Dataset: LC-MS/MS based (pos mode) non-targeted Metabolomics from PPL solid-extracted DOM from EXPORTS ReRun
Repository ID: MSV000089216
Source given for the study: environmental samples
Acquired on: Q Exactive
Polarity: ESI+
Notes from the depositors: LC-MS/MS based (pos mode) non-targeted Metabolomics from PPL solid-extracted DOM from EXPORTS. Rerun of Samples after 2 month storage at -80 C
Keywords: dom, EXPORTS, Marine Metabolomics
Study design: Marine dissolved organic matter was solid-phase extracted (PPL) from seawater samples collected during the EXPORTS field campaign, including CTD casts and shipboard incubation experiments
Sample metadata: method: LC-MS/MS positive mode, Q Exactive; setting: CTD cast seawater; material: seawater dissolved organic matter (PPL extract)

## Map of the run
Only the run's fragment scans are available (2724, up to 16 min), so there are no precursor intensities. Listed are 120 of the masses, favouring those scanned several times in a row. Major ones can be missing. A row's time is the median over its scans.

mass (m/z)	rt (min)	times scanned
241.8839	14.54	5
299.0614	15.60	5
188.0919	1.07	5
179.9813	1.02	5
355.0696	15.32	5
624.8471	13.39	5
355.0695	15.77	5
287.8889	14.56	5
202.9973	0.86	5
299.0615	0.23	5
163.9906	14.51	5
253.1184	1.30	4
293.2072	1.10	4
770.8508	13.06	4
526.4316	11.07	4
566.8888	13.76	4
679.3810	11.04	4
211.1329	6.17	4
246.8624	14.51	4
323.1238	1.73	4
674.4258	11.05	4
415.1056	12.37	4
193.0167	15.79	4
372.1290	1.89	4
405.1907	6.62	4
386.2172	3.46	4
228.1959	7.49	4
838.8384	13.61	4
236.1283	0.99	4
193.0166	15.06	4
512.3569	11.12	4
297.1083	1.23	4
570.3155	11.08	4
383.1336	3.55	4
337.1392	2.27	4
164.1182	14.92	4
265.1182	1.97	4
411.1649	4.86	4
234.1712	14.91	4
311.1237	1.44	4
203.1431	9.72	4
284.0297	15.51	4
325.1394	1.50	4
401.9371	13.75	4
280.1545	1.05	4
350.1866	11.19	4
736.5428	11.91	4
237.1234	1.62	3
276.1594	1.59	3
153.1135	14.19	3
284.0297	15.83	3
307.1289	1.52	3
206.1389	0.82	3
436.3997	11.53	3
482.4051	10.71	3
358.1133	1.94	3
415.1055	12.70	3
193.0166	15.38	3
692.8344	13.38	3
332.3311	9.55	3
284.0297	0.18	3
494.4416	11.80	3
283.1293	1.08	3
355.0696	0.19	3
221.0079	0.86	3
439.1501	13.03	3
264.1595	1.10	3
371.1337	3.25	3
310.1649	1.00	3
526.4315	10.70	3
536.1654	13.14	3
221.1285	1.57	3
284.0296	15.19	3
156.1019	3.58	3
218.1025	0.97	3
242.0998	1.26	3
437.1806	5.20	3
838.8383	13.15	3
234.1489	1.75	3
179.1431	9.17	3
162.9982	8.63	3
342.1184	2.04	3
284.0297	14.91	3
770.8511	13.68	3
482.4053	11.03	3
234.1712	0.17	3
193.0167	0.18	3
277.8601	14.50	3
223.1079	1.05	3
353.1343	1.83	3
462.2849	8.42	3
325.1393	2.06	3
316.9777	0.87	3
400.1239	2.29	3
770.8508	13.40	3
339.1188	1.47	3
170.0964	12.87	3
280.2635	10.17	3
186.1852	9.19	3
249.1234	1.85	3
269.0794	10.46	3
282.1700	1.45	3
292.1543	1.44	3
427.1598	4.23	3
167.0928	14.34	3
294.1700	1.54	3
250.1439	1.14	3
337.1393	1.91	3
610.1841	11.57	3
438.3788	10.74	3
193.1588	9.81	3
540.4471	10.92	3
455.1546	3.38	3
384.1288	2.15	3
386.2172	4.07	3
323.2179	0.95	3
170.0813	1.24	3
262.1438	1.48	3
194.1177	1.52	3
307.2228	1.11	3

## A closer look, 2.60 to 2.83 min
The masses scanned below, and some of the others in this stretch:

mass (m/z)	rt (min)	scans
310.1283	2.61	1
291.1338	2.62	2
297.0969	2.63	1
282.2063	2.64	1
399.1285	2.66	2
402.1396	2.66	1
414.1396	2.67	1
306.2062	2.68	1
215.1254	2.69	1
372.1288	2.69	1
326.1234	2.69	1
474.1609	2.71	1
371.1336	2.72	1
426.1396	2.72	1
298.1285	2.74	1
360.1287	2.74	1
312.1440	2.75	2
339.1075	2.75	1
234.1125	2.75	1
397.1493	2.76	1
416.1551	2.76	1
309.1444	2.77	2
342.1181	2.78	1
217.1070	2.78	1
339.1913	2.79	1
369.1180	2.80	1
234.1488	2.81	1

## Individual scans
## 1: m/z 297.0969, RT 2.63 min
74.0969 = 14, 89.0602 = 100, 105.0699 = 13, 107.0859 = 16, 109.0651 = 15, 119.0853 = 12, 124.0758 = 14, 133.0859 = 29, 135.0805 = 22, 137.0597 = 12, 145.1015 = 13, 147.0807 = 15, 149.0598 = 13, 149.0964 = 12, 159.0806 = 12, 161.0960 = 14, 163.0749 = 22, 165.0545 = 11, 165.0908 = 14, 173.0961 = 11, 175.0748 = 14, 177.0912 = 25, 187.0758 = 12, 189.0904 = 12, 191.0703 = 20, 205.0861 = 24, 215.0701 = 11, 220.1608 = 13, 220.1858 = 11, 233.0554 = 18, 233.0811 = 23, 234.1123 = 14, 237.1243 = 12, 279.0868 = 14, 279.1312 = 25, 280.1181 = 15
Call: Likely formula C14H16O7 ([M+H]+, ion C14H17O7+).
Peak formulas, by exact mass: 279.0868 C14H15O6+ | 233.0811 C13H13O4+ | 215.0701 C13H11O3+ | 205.0861 C12H13O3+ | 191.0703 C11H11O3+ | 187.0758 C12H11O2+ | 177.0912 C11H13O2+ | 173.0961 C12H13O+ | 165.0908 C10H13O2+ | 165.0545 C9H9O3+ | 163.0749 C10H11O2+ | 161.0960 C11H13O+ | 159.0806 C11H11O+ | 149.0964 C10H13O+ | 149.0598 C9H9O2+ | 147.0807 C10H11O+ | 145.1015 C11H13+ | 137.0597 C8H9O2+ | 135.0805 C9H11O+ | 133.0859 C6H13O3+ | 119.0853 C9H11+ | 109.0651 C7H9O+ | 107.0859 C8H11+ | 105.0699 C8H9+ | 89.0602 C4H9O2+

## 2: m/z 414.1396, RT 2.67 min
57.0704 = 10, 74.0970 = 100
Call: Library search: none. No formula scored well. Low-mass fragments fit 74.0970 C4H12N+, 57.0704 C4H9+.

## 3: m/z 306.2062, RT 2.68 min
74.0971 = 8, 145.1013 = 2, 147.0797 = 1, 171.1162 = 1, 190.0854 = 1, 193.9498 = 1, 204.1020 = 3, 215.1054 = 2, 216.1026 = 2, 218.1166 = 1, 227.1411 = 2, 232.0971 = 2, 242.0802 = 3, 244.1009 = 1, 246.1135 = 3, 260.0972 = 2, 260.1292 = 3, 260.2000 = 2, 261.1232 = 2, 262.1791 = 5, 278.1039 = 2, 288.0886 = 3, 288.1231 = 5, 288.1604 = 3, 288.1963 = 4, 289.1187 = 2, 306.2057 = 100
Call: The ion is C18H28NO3+. This scan alone may not settle the call.

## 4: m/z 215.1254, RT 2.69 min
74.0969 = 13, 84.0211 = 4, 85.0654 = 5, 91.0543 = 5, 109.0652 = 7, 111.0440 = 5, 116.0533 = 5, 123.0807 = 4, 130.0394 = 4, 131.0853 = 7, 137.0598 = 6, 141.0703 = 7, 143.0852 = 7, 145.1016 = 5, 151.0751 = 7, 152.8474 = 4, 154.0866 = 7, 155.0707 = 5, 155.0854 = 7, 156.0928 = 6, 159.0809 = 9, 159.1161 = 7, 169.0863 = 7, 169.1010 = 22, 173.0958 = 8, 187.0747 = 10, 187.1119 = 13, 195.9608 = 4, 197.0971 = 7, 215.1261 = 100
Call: The ion is C9H20NaO4+. Another ion of the same compound would help confirm this.

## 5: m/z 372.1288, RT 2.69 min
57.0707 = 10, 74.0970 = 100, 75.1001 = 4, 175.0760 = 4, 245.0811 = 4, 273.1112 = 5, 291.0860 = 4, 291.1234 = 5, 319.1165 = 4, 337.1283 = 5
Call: The ion is C16H22NO9+. This scan alone may not settle the call.
Peak formulas, by exact mass: 245.0811 C14H13O4+ | 175.0760 C11H11O2+ | 57.0707 C4H9+

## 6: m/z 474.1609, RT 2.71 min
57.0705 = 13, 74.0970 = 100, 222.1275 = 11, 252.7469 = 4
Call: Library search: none. No formula scored well. Low-mass fragments fit 74.0970 C4H12N+, 57.0705 C4H9+.

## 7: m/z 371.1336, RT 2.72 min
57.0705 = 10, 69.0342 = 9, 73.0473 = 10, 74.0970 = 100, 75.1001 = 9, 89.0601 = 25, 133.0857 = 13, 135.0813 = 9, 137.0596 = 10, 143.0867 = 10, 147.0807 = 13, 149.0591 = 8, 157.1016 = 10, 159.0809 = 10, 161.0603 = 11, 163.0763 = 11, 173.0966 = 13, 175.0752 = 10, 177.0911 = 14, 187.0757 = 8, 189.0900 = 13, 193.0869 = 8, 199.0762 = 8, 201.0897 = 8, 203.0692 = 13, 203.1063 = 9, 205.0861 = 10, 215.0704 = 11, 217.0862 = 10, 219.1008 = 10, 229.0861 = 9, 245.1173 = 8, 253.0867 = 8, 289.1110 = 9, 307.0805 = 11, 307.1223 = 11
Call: Likely formula C17H22O9 ([M+H]+, ion C17H23O9+).

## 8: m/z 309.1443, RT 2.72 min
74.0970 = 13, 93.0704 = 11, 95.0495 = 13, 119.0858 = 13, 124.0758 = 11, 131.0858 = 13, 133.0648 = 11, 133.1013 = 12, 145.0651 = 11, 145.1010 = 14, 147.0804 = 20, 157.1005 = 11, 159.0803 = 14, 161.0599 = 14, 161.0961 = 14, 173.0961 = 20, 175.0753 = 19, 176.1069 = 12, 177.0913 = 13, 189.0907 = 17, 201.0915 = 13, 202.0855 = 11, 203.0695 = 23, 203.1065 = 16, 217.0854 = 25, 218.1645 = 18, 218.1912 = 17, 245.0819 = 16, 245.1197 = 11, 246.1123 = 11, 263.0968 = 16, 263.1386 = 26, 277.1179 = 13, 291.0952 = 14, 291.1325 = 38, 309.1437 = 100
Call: Ion formula probably C15H21N2O5+. This scan alone may not settle the call.
Peak formulas, by exact mass: 309.1437 C15H21N2O5+ (precursor) | 246.1123 C14H16NO3+ | 245.0819 C14H13O4+ | 203.1065 C13H15O2+ | 201.0915 C13H13O2+ | 189.0907 C12H13O2+ | 177.0913 C11H13O2+ | 176.1069 C11H14NO+ | 175.0753 C11H11O2+ | 173.0961 C12H13O+ | 161.0961 C11H13O+ | 161.0599 C10H9O2+ | 159.0803 C11H11O+ | 147.0804 C10H11O+ | 145.1010 C11H13+ | 145.0651 C10H9O+ | 133.1013 C10H13+ | 133.0648 C9H9O+ | 131.0858 C10H11+ | 124.0758 C7H10NO+ | 119.0858 C9H11+ | 95.0495 C6H7O+ | 93.0704 C7H9+ | 74.0970 C4H12N+

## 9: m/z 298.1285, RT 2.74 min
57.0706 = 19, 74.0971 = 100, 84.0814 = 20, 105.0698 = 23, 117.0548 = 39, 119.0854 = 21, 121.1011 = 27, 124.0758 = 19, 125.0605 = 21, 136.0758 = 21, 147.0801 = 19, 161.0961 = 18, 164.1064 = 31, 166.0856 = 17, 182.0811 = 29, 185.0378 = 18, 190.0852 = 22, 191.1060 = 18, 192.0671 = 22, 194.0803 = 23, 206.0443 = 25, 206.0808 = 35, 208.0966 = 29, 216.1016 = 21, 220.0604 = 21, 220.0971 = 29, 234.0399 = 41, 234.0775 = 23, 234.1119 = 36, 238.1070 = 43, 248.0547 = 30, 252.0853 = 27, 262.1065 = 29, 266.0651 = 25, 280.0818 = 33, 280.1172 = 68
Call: The ion is C14H20NO6+.

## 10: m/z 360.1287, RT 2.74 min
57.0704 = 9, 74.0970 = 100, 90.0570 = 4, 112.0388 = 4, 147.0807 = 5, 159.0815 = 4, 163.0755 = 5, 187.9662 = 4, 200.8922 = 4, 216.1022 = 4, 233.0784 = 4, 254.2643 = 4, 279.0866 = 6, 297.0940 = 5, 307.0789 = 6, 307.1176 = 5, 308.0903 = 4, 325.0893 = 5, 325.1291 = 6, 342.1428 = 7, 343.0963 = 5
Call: Ion formula probably C15H22NO9+. Another ion of the same compound would help confirm this.
Peak formulas, by exact mass: 279.0866 C14H15O6+ | 216.1022 C13H14NO2+ | 163.0755 C10H11O2+ | 159.0815 C11H11O+ | 147.0807 C10H11O+ | 112.0388 C5H6NO2+ | 74.0970 C4H12N+ | 57.0704 C4H9+

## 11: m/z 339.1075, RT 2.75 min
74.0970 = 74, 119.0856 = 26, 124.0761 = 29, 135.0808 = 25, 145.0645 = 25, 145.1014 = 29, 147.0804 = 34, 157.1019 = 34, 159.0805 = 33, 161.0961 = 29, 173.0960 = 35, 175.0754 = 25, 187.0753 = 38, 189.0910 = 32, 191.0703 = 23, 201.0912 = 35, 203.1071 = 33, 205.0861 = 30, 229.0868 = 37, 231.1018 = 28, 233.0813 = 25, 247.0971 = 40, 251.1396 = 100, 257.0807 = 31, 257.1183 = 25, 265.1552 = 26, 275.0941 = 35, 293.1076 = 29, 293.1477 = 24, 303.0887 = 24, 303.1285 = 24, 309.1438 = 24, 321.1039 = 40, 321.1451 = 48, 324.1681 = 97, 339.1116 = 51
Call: Likely formula C16H18O8 ([M+H]+, ion C16H19O8+).
Peak formulas, by exact mass: 339.1116 C16H19O8+ (precursor) | 257.0807 C15H13O4+ | 247.0971 C14H15O4+ | 233.0813 C13H13O4+ | 231.1018 C14H15O3+ | 229.0868 C14H13O3+ | 205.0861 C12H13O3+ | 203.1071 C13H15O2+ | 201.0912 C13H13O2+ | 191.0703 C11H11O3+ | 189.0910 C12H13O2+ | 187.0753 C12H11O2+ | 175.0754 C11H11O2+ | 173.0960 C12H13O+ | 161.0961 C11H13O+ | 159.0805 C11H11O+ | 157.1019 C12H13+ | 147.0804 C10H11O+ | 145.1014 C11H13+ | 145.0645 C10H9O+ | 135.0808 C9H11O+ | 119.0856 C9H11+

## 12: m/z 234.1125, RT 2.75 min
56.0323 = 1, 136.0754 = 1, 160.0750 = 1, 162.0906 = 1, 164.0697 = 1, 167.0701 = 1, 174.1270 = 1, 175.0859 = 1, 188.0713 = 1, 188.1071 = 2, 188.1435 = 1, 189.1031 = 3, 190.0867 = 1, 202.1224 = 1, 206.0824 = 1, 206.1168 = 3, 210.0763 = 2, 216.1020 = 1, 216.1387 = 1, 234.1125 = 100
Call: The ion is C13H16NO3+. This scan alone may not settle the call.

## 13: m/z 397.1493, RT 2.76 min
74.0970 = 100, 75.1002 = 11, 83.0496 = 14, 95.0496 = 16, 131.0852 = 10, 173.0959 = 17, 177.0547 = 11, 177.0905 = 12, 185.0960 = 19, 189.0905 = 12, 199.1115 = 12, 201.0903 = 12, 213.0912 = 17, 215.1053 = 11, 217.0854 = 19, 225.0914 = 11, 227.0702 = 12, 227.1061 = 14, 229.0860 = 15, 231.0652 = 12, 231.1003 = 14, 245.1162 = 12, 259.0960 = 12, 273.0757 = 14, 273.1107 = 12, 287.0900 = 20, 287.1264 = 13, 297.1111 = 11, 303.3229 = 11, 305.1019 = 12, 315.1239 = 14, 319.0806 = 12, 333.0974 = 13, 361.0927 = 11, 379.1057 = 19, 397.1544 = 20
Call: Ion formula probably C19H25O9+. This scan alone may not settle the call.

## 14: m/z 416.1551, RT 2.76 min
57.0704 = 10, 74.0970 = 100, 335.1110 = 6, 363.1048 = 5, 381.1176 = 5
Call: Ion formula probably C18H26NO10+. This scan alone may not settle the call.
Peak formulas, by exact mass: 57.0704 C4H9+

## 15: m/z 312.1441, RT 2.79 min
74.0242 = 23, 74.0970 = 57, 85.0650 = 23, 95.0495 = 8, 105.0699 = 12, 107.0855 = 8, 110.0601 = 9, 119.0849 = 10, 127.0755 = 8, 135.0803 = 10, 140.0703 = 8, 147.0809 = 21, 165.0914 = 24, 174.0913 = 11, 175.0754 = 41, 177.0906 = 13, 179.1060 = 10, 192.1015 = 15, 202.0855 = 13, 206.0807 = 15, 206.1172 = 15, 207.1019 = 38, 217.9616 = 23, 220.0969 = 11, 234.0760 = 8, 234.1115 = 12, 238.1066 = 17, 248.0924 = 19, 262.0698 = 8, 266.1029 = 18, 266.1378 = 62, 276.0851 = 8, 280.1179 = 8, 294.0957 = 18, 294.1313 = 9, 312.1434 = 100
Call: Likely formula C15H21NO6 ([M+H]+, ion C15H22NO6+).
Peak formulas, by exact mass: 312.1434 C15H22NO6+ (precursor) | 280.1179 C14H18NO5+ | 266.1029 C13H16NO5+ | 248.0924 C13H14NO4+ | 234.0760 C12H12NO4+ | 220.0969 C12H14NO3+ | 207.1019 C12H15O3+ | 206.1172 C12H16NO2+ | 192.1015 C11H14NO2+ | 177.0906 C11H13O2+ | 175.0754 C11H11O2+ | 174.0913 C11H12NO+ | 165.0914 C10H13O2+ | 147.0809 C10H11O+ | 140.0703 C7H10NO2+ | 135.0803 C9H11O+ | 127.0755 C7H11O2+ | 119.0849 C9H11+ | 110.0601 C6H8NO+ | 107.0855 C8H11+ | 105.0699 C8H9+ | 95.0495 C6H7O+ | 85.0650 C5H9O+ | 74.0970 C4H12N+ | 74.0242 C2H4NO2+
Ranked candidates for C15H21NO6 [M+H]+: 0.40 Domoic acid, CC(=CC=CC(C)C(=O)O)C1CNC(C(=O)O)C1CC(=O)O | 0.60 none of these

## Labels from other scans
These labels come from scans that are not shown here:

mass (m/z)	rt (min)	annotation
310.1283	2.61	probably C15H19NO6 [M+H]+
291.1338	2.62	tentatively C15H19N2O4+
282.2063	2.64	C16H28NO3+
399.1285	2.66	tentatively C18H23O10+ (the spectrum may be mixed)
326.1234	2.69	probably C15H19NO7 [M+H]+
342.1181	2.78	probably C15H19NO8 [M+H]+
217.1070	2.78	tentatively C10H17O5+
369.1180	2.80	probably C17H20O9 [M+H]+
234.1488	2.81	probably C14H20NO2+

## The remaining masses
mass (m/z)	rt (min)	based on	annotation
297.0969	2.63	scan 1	probably C14H16O7 [M+H]+
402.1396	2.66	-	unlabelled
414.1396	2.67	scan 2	unlabelled
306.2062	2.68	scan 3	probably C18H28NO3+
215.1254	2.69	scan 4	probably C9H20NaO4+
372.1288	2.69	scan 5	probably C16H22NO9+
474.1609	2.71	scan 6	unlabelled
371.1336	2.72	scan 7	probably C17H22O9 [M+H]+
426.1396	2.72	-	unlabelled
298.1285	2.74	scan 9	probably C14H20NO6+
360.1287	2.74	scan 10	tentatively C15H22NO9+
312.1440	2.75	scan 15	probably C15H21NO6 [M+H]+
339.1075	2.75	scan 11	probably C16H18O8 [M+H]+
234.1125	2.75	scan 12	probably C13H16NO3+
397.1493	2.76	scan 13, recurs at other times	tentatively C19H25O9+ (perhaps background, or a peak's tail)
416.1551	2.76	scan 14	tentatively C18H26NO10+
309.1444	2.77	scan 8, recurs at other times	tentatively C15H21N2O5+ (perhaps background, or a peak's tail)
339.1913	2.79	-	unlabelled